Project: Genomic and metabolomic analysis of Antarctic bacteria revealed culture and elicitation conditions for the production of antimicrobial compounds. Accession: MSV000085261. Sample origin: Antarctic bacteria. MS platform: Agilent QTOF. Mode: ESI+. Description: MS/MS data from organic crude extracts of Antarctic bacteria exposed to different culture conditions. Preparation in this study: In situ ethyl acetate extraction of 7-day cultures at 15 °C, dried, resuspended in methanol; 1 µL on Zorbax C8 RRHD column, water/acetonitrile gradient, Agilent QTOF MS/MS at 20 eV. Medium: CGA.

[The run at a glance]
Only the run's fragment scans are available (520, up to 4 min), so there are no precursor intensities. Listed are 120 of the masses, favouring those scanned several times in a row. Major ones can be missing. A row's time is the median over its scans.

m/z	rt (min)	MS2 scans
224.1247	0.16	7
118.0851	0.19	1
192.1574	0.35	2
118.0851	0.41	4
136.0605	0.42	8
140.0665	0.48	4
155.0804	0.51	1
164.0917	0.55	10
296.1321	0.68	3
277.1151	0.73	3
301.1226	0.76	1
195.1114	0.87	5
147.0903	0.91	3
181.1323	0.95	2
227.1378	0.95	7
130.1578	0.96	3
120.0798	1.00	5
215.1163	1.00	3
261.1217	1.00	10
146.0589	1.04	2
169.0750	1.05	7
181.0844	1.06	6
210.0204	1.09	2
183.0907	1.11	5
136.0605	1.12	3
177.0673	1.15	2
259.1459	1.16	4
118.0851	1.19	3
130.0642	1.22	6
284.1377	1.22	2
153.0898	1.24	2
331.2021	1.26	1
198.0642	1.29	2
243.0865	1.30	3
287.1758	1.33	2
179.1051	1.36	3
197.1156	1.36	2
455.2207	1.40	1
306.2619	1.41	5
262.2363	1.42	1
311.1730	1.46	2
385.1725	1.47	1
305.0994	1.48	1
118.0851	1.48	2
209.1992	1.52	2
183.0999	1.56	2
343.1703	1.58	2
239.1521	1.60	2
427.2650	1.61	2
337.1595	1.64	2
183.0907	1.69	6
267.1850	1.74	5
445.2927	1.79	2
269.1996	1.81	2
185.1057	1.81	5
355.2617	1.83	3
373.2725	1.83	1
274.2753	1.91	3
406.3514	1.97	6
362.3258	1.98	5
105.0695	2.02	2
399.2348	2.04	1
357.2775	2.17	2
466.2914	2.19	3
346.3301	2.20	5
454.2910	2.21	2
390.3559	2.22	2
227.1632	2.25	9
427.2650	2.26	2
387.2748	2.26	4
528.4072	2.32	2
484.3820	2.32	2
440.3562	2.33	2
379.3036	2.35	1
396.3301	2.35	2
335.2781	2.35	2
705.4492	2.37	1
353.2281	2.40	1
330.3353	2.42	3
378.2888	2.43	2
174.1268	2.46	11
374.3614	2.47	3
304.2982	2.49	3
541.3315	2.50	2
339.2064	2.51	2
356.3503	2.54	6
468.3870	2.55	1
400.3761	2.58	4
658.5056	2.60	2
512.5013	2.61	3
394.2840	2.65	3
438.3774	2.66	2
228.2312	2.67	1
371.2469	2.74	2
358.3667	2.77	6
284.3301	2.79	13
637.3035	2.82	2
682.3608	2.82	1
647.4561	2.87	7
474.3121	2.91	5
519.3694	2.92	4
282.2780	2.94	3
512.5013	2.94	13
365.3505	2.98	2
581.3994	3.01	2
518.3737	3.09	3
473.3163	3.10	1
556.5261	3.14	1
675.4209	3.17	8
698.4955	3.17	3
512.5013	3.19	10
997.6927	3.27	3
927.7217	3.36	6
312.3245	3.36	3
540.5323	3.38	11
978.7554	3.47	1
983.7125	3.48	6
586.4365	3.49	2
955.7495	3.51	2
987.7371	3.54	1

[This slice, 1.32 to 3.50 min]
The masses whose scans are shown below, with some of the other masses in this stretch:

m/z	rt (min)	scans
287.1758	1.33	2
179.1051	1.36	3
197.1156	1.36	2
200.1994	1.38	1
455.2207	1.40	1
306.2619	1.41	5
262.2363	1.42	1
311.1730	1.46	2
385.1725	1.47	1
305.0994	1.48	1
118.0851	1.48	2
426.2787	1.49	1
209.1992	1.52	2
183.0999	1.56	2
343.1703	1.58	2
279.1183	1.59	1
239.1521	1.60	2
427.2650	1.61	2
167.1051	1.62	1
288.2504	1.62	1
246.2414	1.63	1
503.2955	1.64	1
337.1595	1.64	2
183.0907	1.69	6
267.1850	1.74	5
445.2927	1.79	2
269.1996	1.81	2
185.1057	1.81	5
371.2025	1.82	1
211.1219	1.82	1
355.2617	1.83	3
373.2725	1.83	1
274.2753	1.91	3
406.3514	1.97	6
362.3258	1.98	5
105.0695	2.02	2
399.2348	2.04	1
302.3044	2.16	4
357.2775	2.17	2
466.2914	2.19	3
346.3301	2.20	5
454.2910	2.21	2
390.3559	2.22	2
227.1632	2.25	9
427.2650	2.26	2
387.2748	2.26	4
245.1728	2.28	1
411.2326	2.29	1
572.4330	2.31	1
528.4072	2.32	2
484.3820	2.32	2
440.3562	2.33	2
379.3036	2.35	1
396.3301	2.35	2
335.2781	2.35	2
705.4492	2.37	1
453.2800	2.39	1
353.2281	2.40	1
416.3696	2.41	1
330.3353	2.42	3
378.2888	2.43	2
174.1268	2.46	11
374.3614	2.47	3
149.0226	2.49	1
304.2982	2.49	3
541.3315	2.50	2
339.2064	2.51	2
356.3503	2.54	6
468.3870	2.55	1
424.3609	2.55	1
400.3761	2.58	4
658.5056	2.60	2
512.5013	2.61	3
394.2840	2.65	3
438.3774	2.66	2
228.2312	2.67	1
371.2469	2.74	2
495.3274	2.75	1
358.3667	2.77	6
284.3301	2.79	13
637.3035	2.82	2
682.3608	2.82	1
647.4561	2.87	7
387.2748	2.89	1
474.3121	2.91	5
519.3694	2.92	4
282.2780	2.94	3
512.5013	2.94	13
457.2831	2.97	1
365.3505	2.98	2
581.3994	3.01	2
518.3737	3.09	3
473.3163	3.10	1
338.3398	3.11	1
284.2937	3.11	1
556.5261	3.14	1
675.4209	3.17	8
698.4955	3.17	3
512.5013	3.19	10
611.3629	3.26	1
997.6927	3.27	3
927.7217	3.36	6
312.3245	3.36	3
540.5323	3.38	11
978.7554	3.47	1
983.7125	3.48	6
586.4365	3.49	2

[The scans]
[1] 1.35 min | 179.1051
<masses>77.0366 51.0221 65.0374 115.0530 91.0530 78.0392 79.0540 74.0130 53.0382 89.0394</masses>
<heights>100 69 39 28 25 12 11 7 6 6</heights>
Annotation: Ion formula C11H15O2+; adduct and structure open. Confidence 0.99.
Fragment ions: 51.0221 = C4H3+; 53.0382 = C4H5+; 65.0374 = C5H5+; 79.0540 = C6H7+; 89.0394 = C7H5+; 91.0530 = C7H7+; 115.0530 = C9H7+

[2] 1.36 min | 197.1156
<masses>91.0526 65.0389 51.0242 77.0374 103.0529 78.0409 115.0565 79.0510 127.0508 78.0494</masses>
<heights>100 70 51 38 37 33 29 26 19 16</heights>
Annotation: Ion C11H17O3+, likely [M+H]+ of C11H16O3; structure open. Confidence 0.81.
Fragment ions: 51.0242 = C4H3+; 65.0389 = C5H5+; 77.0374 = C6H5+; 91.0526 = C7H7+; 103.0529 = C8H7+

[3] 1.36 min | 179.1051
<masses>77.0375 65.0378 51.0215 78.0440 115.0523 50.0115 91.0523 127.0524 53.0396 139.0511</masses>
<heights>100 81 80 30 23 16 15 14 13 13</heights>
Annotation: Appears at about the same time as scan 2, and together they fit one molecule, C11H16O3, as [M+H]+ there and [M+H-H2O]+ here. So this ion is probably C11H15O2+.
Fragment ions: 51.0215 = C4H3+; 53.0396 = C4H5+; 65.0378 = C5H5+; 77.0375 = C6H5+; 91.0523 = C7H7+; 115.0523 = C9H7+; 127.0524 = C10H7+

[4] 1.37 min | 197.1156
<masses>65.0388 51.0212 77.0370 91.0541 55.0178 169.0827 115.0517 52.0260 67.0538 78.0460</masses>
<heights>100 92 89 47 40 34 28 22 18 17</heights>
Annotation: Ion C11H17O3+, likely [M+H]+ of C11H16O3; structure open. Confidence 0.81.
Fragment ions: 51.0212 = C4H3+; 55.0178 = C3H3O+; 65.0388 = C5H5+; 67.0538 = C5H7+; 77.0370 = C6H5+; 91.0541 = C7H7+

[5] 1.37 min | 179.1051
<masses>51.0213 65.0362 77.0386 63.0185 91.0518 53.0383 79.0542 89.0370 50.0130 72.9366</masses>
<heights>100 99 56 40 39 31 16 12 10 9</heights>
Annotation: Appears at about the same time as scan 2, and together they fit one molecule, C11H16O3, as [M+H]+ there and [M+H-H2O]+ here. So this ion is probably C11H15O2+.
Fragment ions: 51.0213 = C4H3+; 53.0383 = C4H5+; 77.0386 = C6H5+; 79.0542 = C6H7+; 89.0370 = C7H5+
Chance of each structure for C11H14O2 [M+H]+: 0.19 Benzyl isobutyrate, CC(C)C(=O)OCc1ccccc1; 0.08 Propyl phenylacetate, CCCOC(=O)Cc1ccccc1; 0.08 Ethyl 3-phenylpropionate, CCOC(=O)CCc1ccccc1; 0.04 Isopropyl phenylacetate, CC(C)OC(=O)Cc1ccccc1; 0.61 something else

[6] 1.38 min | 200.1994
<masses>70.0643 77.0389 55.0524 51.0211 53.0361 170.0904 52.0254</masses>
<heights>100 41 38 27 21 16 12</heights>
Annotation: Ion C12H26NO+, likely [M+H]+ of C12H25NO; structure open. Confidence 0.86.
Fragment ions: 55.0524 = C4H7+; 70.0643 = C4H8N+

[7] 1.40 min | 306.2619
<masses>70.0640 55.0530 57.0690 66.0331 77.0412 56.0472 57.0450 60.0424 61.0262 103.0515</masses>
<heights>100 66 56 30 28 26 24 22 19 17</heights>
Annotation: Best ion formula, uncertain: C16H36NO4+. Confidence 0.61.
Fragment ions: 55.0530 = C4H7+; 57.0690 = C4H9+; 66.0331 = C4H4N+; 70.0640 = C4H8N+

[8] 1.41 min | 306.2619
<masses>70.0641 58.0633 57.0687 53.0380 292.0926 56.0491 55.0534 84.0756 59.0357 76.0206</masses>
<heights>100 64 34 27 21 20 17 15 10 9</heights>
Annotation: Best ion formula, uncertain: C16H36NO4+. Confidence 0.85.
Fragment ions: 53.0380 = C4H5+; 55.0534 = C4H7+; 56.0491 = C3H6N+; 57.0687 = C4H9+; 58.0633 = C3H8N+; 70.0641 = C4H8N+

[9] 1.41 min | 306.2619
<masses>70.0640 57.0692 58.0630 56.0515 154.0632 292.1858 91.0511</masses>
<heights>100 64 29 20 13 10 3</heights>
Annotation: Ion formula C16H36NO4+; adduct and structure open. Confidence 0.99.
Fragment ions: 57.0692 = C4H9+; 70.0640 = C4H8N+

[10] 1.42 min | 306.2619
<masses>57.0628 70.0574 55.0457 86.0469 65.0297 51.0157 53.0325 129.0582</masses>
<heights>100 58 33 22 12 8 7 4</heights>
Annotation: Best ion formula, uncertain: C16H36NO4+. A better scan would help confirm this. Much of the strong signal is not assigned to this ion.

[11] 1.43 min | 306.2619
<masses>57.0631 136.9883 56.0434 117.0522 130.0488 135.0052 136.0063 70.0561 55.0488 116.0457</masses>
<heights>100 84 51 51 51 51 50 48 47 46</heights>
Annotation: Best ion formula, uncertain: C16H36NO4+. A better scan would help confirm this. Much of the strong signal is not assigned to this ion.

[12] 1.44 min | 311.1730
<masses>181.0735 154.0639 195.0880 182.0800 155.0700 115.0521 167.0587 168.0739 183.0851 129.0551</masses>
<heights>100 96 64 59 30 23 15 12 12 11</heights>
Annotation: Ion C19H23N2O2+, likely [M+H]+ of C19H22N2O2; structure open. Much of the strong signal is not assigned to this ion.

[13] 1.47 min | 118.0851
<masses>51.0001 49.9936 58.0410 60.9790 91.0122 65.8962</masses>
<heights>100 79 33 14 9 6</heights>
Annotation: Best ion formula, uncertain: C5H12NO2+. A better scan would help confirm this. Much of the strong signal is not assigned to this ion.

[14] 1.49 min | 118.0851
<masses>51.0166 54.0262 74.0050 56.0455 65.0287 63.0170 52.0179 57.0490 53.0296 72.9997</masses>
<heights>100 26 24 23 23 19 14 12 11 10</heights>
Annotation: Ion formula C5H12NO2+; adduct and structure open. A better scan would help confirm this. Much of the strong signal is not assigned to this ion.

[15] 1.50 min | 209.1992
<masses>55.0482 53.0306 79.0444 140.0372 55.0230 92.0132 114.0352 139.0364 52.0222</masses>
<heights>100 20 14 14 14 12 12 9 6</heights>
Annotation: Best ion formula, uncertain: C13H25N2+. A better scan would help confirm this. Much of the strong signal is not assigned to this ion.

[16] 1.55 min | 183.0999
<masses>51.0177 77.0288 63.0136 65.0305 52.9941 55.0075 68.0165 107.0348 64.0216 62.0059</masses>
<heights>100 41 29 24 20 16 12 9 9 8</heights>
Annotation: Best ion formula, uncertain: C10H15O3+. A better scan would help confirm this. Much of the strong signal is not assigned to this ion.

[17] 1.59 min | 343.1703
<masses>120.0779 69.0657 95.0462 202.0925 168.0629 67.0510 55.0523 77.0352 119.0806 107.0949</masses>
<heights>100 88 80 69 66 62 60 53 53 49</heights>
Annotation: No annotation.

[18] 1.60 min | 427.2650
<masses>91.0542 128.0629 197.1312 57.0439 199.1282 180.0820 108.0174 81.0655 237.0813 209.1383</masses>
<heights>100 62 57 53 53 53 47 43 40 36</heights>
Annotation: Small ions: 108.0174 C4H2N3O+, 91.0542 C7H7+, 57.0439 C2H5N2+. Often a marker: 91.0542 (benzyl or tropylium); isomers are possible.

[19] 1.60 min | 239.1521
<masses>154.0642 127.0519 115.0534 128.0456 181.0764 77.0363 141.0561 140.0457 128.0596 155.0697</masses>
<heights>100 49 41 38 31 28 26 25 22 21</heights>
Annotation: Best ion formula, uncertain: C16H19N2+. Much of the strong signal is not assigned to this ion.

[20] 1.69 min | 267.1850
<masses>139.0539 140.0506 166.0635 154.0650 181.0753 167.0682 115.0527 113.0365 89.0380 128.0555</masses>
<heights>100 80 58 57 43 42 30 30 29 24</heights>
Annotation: Likely calcium adduct ion: CaC14H29NO+. Confidence 0.55.

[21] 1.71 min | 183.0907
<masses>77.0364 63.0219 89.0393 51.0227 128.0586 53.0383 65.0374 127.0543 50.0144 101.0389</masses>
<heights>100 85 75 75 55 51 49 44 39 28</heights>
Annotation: Ion C12H11N2+, likely [M+H]+ of C12H10N2; structure open. Confidence 0.94.
Fragment ions: 51.0227 = C4H3+; 53.0383 = C4H5+; 63.0219 = C5H3+; 65.0374 = C5H5+; 89.0393 = C7H5+; 101.0389 = C8H5+; 127.0543 = C10H7+
Chance of each structure for C12H10N2 [M+H]+: 0.07 5,10-dihydrophenazine, c1ccc2c(c1)Nc1ccccc1N2; 0.05 9H-carbazol-3-amine, Nc1ccc2[nH]c3ccccc3c2c1; 0.88 something else

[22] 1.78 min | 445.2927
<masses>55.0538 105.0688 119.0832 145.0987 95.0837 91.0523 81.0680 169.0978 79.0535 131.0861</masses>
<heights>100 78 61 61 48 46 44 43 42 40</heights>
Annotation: Ion C27H41O5+, likely [M+H]+ of C27H40O5; structure open. Confidence 0.93.
Fragment ions: 55.0538 = C4H7+; 79.0535 = C6H7+; 81.0680 = C6H9+; 91.0523 = C7H7+; 95.0837 = C7H11+; 105.0688 = C8H9+; 131.0861 = C10H11+

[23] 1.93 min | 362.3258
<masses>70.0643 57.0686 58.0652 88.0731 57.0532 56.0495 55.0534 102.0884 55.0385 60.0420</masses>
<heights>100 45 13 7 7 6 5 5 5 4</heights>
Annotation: Ion C20H44NO4+, likely [M+H]+ of C20H43NO4; structure open. Confidence 0.93. Likely class: Organonitrogen compounds.
Fragment ions: 55.0534 = C4H7+; 56.0495 = C3H6N+; 57.0686 = C4H9+; 58.0652 = C3H8N+; 70.0643 = C4H8N+
Chance of each structure for C20H43NO4 [M+H]+: 0.22 CCCCCCCCCCCCN(CCOCCO)CCOCCO; 0.05 CCCCCCCCCCCCOCCOCCN(CCO)CCO (in silico); 0.73 something else

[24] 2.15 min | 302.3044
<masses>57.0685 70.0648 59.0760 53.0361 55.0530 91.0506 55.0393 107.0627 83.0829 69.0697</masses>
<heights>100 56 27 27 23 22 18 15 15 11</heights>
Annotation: Ion formula C18H40NO2+; adduct and structure open. Confidence 1.00. Likely class: Organonitrogen compounds.
Fragment ions: 55.0530 = C4H7+; 57.0685 = C4H9+; 69.0697 = C5H9+; 70.0648 = C4H8N+
Chance of each structure for C18H39NO2 [M+H]+: 0.35 2,2'-(Tetradecylimino)diethanol, CCCCCCCCCCCCCCN(CCO)CCO; 0.65 something else

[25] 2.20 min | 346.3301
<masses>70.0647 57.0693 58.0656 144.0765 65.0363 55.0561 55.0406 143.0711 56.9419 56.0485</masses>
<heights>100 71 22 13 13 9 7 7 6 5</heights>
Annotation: Ion C20H44NO3+, likely [M+H]+ of C20H43NO3; structure open. Confidence 0.87.
Fragment ions: 56.0485 = C3H6N+; 57.0693 = C4H9+; 58.0656 = C3H8N+; 70.0647 = C4H8N+
Chance of each structure for C20H43NO3 [M+H]+: 0.44 2-[2-(2-hydroxyethoxy)ethyl-tetradecylamino]ethanol, CCCCCCCCCCCCCCN(CCO)CCOCCO; 0.25 2-[2-hydroxyethyl(2-tetradecoxyethyl)amino]ethanol, CCCCCCCCCCCCCCOCCN(CCO)CCO; 0.31 something else

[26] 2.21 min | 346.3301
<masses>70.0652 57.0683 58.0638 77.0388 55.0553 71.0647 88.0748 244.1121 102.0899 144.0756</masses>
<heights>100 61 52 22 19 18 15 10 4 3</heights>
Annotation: Ion C20H44NO3+, likely [M+H]+ of C20H43NO3; structure open. Confidence 0.87.
Fragment ions: 55.0553 = C4H7+; 57.0683 = C4H9+; 58.0638 = C3H8N+; 70.0652 = C4H8N+; 77.0388 = C6H5+; 88.0748 = C4H10NO+; 102.0899 = C5H12NO+
Chance of each structure for C20H43NO3 [M+H]+: 0.44 2-[2-(2-hydroxyethoxy)ethyl-tetradecylamino]ethanol, CCCCCCCCCCCCCCN(CCO)CCOCCO; 0.25 2-[2-hydroxyethyl(2-tetradecoxyethyl)amino]ethanol, CCCCCCCCCCCCCCOCCN(CCO)CCO; 0.31 something else

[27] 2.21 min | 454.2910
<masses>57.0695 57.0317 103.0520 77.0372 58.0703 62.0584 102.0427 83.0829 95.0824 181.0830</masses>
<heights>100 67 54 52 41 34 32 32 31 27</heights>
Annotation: Tentatively the lipid LPE 16:0 (C21H44NO7P, [M+H]+). Confidence 0.61.
Fragment ions: 57.0317 = C3H5O+; 57.0695 = C4H9+; 62.0584 = C2H8NO+; 77.0372 = C6H5+

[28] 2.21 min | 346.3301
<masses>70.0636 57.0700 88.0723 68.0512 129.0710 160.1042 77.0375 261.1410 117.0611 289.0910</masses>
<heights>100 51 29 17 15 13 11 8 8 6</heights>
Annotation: Ion C20H44NO3+, likely [M+H]+ of C20H43NO3; structure open. Confidence 0.84.
Fragment ions: 57.0700 = C4H9+; 70.0636 = C4H8N+; 77.0375 = C6H5+
Chance of each structure for C20H43NO3 [M+H]+: 0.44 2-[2-(2-hydroxyethoxy)ethyl-tetradecylamino]ethanol, CCCCCCCCCCCCCCN(CCO)CCOCCO; 0.25 2-[2-hydroxyethyl(2-tetradecoxyethyl)amino]ethanol, CCCCCCCCCCCCCCOCCN(CCO)CCO; 0.31 something else

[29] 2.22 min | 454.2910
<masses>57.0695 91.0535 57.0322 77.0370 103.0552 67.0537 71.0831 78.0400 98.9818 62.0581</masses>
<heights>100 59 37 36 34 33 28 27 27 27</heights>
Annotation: Probably LPE 16:0, C21H44NO7P, as [M+H]+. A better scan would help confirm this. Confidence 0.77.
Fragment ions: 57.0322 = C3H5O+; 57.0695 = C4H9+; 67.0537 = C5H7+; 77.0370 = C6H5+; 91.0535 = C7H7+; 103.0552 = C8H7+

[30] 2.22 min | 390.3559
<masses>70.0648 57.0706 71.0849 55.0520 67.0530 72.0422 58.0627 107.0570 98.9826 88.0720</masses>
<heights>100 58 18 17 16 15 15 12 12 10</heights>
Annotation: Best ion formula, uncertain: C22H48NO4+. Confidence 0.66.
Fragment ions: 57.0706 = C4H9+; 67.0530 = C5H7+; 70.0648 = C4H8N+; 71.0849 = C5H11+
Chance of each structure for C22H47NO4 [M+H]+: 0.28 CCCCCCCCCCCCCCN(CCOCCO)CCOCCO; 0.72 something else

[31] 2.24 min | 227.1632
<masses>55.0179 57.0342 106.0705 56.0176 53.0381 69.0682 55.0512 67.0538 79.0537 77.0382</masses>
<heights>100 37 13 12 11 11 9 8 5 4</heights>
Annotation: Ion C13H23O3+, likely [M+H]+ of C13H22O3; structure open. Confidence 0.90.
Fragment ions: 53.0381 = C4H5+; 55.0179 = C3H3O+; 57.0342 = C3H5O+; 67.0538 = C5H7+; 69.0682 = C5H9+; 77.0382 = C6H5+; 79.0537 = C6H7+
Chance of each structure for C13H22O3 [M+H]+: 0.12 8-ethenoxyoctyl prop-2-enoate, C=COCCCCCCCCOC(=O)C=C; 0.88 something else

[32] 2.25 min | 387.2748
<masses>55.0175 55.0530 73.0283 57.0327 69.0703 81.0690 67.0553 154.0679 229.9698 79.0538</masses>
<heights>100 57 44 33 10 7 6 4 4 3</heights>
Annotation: Best ion formula, uncertain: C21H39O6+. Confidence 0.64.
Fragment ions: 55.0175 = C3H3O+; 55.0530 = C4H7+; 57.0327 = C3H5O+; 67.0553 = C5H7+; 69.0703 = C5H9+; 73.0283 = C3H5O2+; 81.0690 = C6H9+

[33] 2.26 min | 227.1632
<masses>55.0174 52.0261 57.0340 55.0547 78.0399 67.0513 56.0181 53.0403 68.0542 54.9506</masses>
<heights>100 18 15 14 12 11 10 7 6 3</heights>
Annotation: Ion C13H23O3+, likely [M+H]+ of C13H22O3; structure open. A better scan would help confirm this. Confidence 0.86.
Fragment ions: 55.0174 = C3H3O+; 55.0547 = C4H7+; 57.0340 = C3H5O+

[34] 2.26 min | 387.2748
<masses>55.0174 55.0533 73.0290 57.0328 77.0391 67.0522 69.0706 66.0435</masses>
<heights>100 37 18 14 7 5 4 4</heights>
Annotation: Best ion formula, uncertain: C21H39O6+. Confidence 0.64.
Fragment ions: 55.0174 = C3H3O+; 55.0533 = C4H7+; 57.0328 = C3H5O+; 73.0290 = C3H5O2+; 77.0391 = C6H5+

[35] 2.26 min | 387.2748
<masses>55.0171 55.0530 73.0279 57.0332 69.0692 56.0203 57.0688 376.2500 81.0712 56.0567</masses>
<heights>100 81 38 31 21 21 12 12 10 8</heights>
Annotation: Best ion formula, uncertain: C21H39O6+. Confidence 0.64.
Fragment ions: 55.0171 = C3H3O+; 55.0530 = C4H7+; 57.0332 = C3H5O+; 57.0688 = C4H9+; 69.0692 = C5H9+; 73.0279 = C3H5O2+; 81.0712 = C6H9+

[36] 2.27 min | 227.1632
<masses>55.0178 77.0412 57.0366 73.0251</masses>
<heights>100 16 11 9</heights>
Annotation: Best ion formula, uncertain: C13H23O3+. Confidence 0.69.
Fragment ions: 55.0178 = C3H3O+

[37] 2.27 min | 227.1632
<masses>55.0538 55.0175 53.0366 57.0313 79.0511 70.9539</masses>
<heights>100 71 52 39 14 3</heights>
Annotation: Ion C13H23O3+, likely [M+H]+ of C13H22O3; structure open. A better scan would help confirm this. Confidence 0.86.
Fragment ions: 55.0175 = C3H3O+; 55.0538 = C4H7+

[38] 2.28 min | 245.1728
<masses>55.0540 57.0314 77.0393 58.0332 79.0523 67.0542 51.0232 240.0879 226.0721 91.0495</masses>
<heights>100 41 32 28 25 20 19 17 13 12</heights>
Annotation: Best ion formula, uncertain: C13H25O4+. A better scan would help confirm this. Confidence 0.78.
Fragment ions: 51.0232 = C4H3+; 55.0540 = C4H7+; 67.0542 = C5H7+; 77.0393 = C6H5+

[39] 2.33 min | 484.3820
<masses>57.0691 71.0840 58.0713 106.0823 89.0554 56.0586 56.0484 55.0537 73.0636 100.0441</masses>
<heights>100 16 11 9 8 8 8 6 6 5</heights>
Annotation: Ion C24H54NO8+, likely [M+NH4]+ of C24H50O8; structure open. Confidence 0.89. Likely class: Organooxygen compounds. A better scan would help confirm this.
Fragment ions: 55.0537 = C4H7+; 57.0691 = C4H9+; 71.0840 = C5H11+; 73.0636 = C4H9O+
Chance of each structure for C24H50O8 [M+NH4]+: 0.39 CCCCCCCCCCOCCOCCOCCOCCOCCOCCOCCO; 0.61 something else

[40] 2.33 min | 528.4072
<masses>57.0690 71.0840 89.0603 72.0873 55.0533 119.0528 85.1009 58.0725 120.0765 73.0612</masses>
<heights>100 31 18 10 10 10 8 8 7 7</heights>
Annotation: Tentatively CCCCCCCCCCOCCOCCOCCOCCOCCOCCOCCOCCO or a related isomer (C26H54O9, [M+NH4]+). Confidence 0.58. Likely class: Organooxygen compounds.
Fragment ions: 55.0533 = C4H7+; 57.0690 = C4H9+; 71.0840 = C5H11+; 85.1009 = C6H13+; 89.0603 = C4H9O2+

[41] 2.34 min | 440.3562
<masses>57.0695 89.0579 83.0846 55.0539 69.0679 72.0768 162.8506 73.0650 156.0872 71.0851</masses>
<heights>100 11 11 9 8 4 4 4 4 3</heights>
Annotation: Ion C22H50NO7+, likely [M+NH4]+ of C22H46O7; structure open. Confidence 0.82. Likely class: Organooxygen compounds.
Fragment ions: 55.0539 = C4H7+; 57.0695 = C4H9+; 83.0846 = C6H11+; 89.0579 = C4H9O2+
Chance of each structure for C22H46O7 [M+NH4]+: 0.50 CCCCCCCCCCOCCOCCOCCOCCOCCOCCO; 0.50 something else

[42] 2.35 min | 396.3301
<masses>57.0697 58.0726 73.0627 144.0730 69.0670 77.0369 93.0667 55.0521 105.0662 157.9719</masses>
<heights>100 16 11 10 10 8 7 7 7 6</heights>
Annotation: Ion C20H46NO6+, likely [M+NH4]+ of C20H42O6; structure open. A better scan would help confirm this. Confidence 0.71.
Fragment ions: 57.0697 = C4H9+; 77.0369 = C6H5+
Chance of each structure for C20H42O6 [M+NH4]+: 0.27 2-[2-[2-[2-(2-decoxyethoxy)ethoxy]ethoxy]ethoxy]ethanol, CCCCCCCCCCOCCOCCOCCOCCOCCO; 0.06 2-[2-[12-[2-(2-hydroxyethoxy)ethoxy]dodecoxy]ethoxy]ethanol, OCCOCCOCCCCCCCCCCCCOCCOCCO; 0.67 something else

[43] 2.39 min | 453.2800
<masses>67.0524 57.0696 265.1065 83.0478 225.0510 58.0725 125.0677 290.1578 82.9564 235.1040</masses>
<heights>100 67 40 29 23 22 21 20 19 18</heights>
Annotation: Small ions: 57.0696 C4H9+.

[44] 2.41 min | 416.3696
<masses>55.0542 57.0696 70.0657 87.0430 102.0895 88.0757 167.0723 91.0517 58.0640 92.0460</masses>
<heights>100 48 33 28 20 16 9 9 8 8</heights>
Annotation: Formula candidates: C24H50NO4+ 0.52. Assuming C24H50NO4+: peaks explained: 87.0430 C4H7O2+, 57.0696 C4H9+, 55.0542 C4H7+.

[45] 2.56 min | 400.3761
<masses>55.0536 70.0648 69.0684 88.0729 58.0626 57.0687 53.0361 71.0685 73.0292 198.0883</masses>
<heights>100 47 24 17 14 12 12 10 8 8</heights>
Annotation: Best ion formula, uncertain: C24H50NO3+. Confidence 0.68.
Fragment ions: 55.0536 = C4H7+; 57.0687 = C4H9+; 69.0684 = C5H9+; 70.0648 = C4H8N+; 73.0292 = C3H5O2+

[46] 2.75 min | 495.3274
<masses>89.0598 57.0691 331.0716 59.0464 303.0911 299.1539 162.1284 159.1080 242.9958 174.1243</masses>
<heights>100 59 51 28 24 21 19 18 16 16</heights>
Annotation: Best ion formula, uncertain: C28H47O7+. A better scan would help confirm this. Confidence 0.80.
Fragment ions: 57.0691 = C4H9+

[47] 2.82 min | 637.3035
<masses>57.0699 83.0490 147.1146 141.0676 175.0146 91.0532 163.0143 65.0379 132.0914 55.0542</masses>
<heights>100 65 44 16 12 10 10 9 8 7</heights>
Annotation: Level 4: C23H46N6O13 | [M+Na]+.
Fragment ions: 55.0542 = C4H7+; 57.0699 = C4H9+; 65.0379 = C5H5+; 83.0490 = C5H7O+

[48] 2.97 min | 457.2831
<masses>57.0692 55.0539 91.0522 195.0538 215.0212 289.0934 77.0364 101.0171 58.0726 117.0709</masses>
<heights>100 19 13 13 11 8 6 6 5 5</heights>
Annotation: Best ion formula, uncertain: C28H42O3P+. This ion alone may not settle the call. Confidence 0.76.
Fragment ions: 55.0539 = C4H7+; 57.0692 = C4H9+; 117.0709 = C9H9+

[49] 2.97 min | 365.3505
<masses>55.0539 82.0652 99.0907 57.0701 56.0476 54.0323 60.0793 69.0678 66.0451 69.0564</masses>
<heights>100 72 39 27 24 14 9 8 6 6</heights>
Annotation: Ion C23H45N2O+, likely [M+H]+ of C23H44N2O; structure open. Confidence 0.91.
Fragment ions: 54.0323 = C3H4N+; 55.0539 = C4H7+; 57.0701 = C4H9+; 60.0793 = C3H10N+; 82.0652 = C5H8N+; 99.0907 = C5H11N2+
Chance of each structure for C23H44N2O [M+H]+: 0.13 N-(cyclopentylideneamino)octadecanamide, CCCCCCCCCCCCCCCCCC(=O)NN=C1CCCC1; 0.87 something else

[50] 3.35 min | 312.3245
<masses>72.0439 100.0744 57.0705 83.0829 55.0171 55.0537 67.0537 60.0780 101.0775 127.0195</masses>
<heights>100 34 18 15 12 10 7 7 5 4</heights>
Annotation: Ion C20H42NO+, likely [M+H]+ of C20H41NO; structure open. Confidence 0.87. Likely class: Fatty Acyls.
Fragment ions: 55.0171 = C3H3O+; 55.0537 = C4H7+; 57.0705 = C4H9+; 67.0537 = C5H7+; 72.0439 = C3H6NO+; 100.0744 = C5H10NO+

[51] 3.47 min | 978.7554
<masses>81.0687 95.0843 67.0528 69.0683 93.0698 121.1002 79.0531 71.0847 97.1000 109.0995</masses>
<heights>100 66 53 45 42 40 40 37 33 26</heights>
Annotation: Best ion formula, uncertain: C57H104NO11+. Confidence 0.67.
Fragment ions: 67.0528 = C5H7+; 69.0683 = C5H9+; 71.0847 = C5H11+; 79.0531 = C6H7+; 81.0687 = C6H9+; 93.0698 = C7H9+; 95.0843 = C7H11+; 97.1000 = C7H13+; 109.0995 = C8H13+; 121.1002 = C9H13+

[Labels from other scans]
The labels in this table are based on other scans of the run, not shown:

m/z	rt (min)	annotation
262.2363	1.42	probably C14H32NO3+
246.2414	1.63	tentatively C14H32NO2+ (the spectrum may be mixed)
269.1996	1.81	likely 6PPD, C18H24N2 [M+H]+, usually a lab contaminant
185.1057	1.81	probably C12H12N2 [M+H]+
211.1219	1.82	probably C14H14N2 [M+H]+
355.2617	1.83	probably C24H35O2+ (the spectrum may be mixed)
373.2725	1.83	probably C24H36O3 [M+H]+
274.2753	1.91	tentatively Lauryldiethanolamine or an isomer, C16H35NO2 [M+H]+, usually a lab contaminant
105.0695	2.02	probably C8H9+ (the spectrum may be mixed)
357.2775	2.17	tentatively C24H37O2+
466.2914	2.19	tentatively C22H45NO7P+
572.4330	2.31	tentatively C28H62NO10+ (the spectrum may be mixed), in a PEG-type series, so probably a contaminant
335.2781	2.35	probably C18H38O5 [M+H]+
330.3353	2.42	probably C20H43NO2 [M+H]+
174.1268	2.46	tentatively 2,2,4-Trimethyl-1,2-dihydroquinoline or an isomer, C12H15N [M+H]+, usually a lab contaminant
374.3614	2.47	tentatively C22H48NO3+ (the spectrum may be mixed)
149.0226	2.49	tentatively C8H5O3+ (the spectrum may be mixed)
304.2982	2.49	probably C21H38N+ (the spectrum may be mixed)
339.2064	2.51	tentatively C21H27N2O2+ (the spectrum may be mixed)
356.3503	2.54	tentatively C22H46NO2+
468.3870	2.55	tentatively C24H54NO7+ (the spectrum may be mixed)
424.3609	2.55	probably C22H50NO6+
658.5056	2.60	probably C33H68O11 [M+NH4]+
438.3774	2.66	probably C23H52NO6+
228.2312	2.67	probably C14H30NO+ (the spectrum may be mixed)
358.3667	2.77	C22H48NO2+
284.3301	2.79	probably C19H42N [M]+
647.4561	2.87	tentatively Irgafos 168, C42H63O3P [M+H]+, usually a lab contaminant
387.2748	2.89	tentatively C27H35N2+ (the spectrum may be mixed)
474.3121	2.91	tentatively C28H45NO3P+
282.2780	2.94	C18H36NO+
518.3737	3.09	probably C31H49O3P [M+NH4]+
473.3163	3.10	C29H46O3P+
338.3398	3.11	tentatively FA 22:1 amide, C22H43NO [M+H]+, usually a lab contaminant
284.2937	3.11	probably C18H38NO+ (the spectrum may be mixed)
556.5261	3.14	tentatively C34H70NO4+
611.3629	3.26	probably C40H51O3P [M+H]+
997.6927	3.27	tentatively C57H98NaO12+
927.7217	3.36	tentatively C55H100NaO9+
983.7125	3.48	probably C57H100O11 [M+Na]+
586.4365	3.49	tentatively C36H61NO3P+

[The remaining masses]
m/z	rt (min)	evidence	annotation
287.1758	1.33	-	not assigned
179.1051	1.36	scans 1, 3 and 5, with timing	probably [M+H-H2O]+ of the molecule that gives 197.1156 (C11H16O3)
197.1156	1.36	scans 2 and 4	probably C11H16O3 [M+H]+
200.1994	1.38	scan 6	probably C12H25NO [M+H]+
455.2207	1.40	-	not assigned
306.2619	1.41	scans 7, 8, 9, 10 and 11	tentatively C16H36NO4+
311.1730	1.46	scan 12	probably C19H22N2O2 [M+H]+ (the spectrum may be mixed)
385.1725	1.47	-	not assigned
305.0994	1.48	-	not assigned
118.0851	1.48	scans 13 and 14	tentatively C5H12NO2+ (the spectrum may be mixed)
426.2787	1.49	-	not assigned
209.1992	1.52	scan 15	tentatively C13H25N2+ (the spectrum may be mixed)
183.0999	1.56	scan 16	tentatively C10H15O3+ (the spectrum may be mixed)
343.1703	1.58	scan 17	not assigned
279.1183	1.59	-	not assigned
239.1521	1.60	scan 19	tentatively C16H19N2+ (the spectrum may be mixed)
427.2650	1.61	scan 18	not assigned
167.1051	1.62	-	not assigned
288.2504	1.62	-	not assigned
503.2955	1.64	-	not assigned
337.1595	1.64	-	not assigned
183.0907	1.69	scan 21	probably C12H10N2 [M+H]+
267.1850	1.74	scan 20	probably a calcium adduct ion
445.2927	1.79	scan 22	probably C27H40O5 [M+H]+
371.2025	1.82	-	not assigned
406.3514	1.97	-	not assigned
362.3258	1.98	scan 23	probably C20H43NO4 [M+H]+
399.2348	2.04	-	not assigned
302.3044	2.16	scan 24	C18H40NO2+
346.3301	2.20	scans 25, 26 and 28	probably C20H43NO3 [M+H]+
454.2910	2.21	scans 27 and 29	likely LPE 16:0, C21H44NO7P [M+H]+
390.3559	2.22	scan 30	tentatively C22H48NO4+
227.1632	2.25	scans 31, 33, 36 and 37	probably C13H22O3 [M+H]+
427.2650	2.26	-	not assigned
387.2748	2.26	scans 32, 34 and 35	tentatively C21H39O6+
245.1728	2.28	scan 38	tentatively C13H25O4+
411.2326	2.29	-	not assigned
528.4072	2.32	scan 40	tentatively CCCCCCCCCCOCCOCCOCCOCCOCCOCCOCCOCCO or an isomer, C26H54O9 [M+NH4]+, usually a lab contaminant
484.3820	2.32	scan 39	probably C24H50O8 [M+NH4]+, in a PEG-type series, so probably a contaminant
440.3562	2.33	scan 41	probably C22H46O7 [M+NH4]+, in a PEG-type series, so probably a contaminant
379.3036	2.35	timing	probably [M+H]+ of the molecule that gives 396.3301 (C20H42O6), in a PEG-type series, so probably a contaminant
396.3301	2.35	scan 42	probably C20H42O6 [M+NH4]+, in a PEG-type series, so probably a contaminant
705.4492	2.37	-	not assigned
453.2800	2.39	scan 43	not assigned
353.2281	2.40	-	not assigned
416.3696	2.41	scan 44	not assigned
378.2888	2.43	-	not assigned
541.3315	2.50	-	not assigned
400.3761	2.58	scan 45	tentatively C24H50NO3+
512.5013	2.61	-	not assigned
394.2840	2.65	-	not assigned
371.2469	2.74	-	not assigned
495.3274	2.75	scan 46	tentatively C28H47O7+
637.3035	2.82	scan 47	probably C23H46N6O13 [M+Na]+
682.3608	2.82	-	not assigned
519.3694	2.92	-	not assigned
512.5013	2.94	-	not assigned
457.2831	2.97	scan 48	tentatively C28H42O3P+
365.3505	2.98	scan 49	probably C23H44N2O [M+H]+
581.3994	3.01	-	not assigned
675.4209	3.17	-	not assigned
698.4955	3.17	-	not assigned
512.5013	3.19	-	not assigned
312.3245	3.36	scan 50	probably C20H41NO [M+H]+
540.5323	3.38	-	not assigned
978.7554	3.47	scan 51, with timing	probably [M+NH4]+ of the molecule that gives 983.7125 (C57H100O11)

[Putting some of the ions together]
- At 1.36 min, 2 masses probably come from one molecule, C11H16O3: 197.1156 [M+H]+ and 179.1051 [M+H-H2O]+.
- At 2.35 min, 2 masses probably come from one molecule, C20H42O6, in a PEG-type series, so probably a contaminant: 396.3301 [M+NH4]+ and 379.3036 [M+H]+.
- At 3.48 min, 2 masses probably come from one molecule, C57H100O11: 983.7125 [M+Na]+ and 978.7554 [M+NH4]+.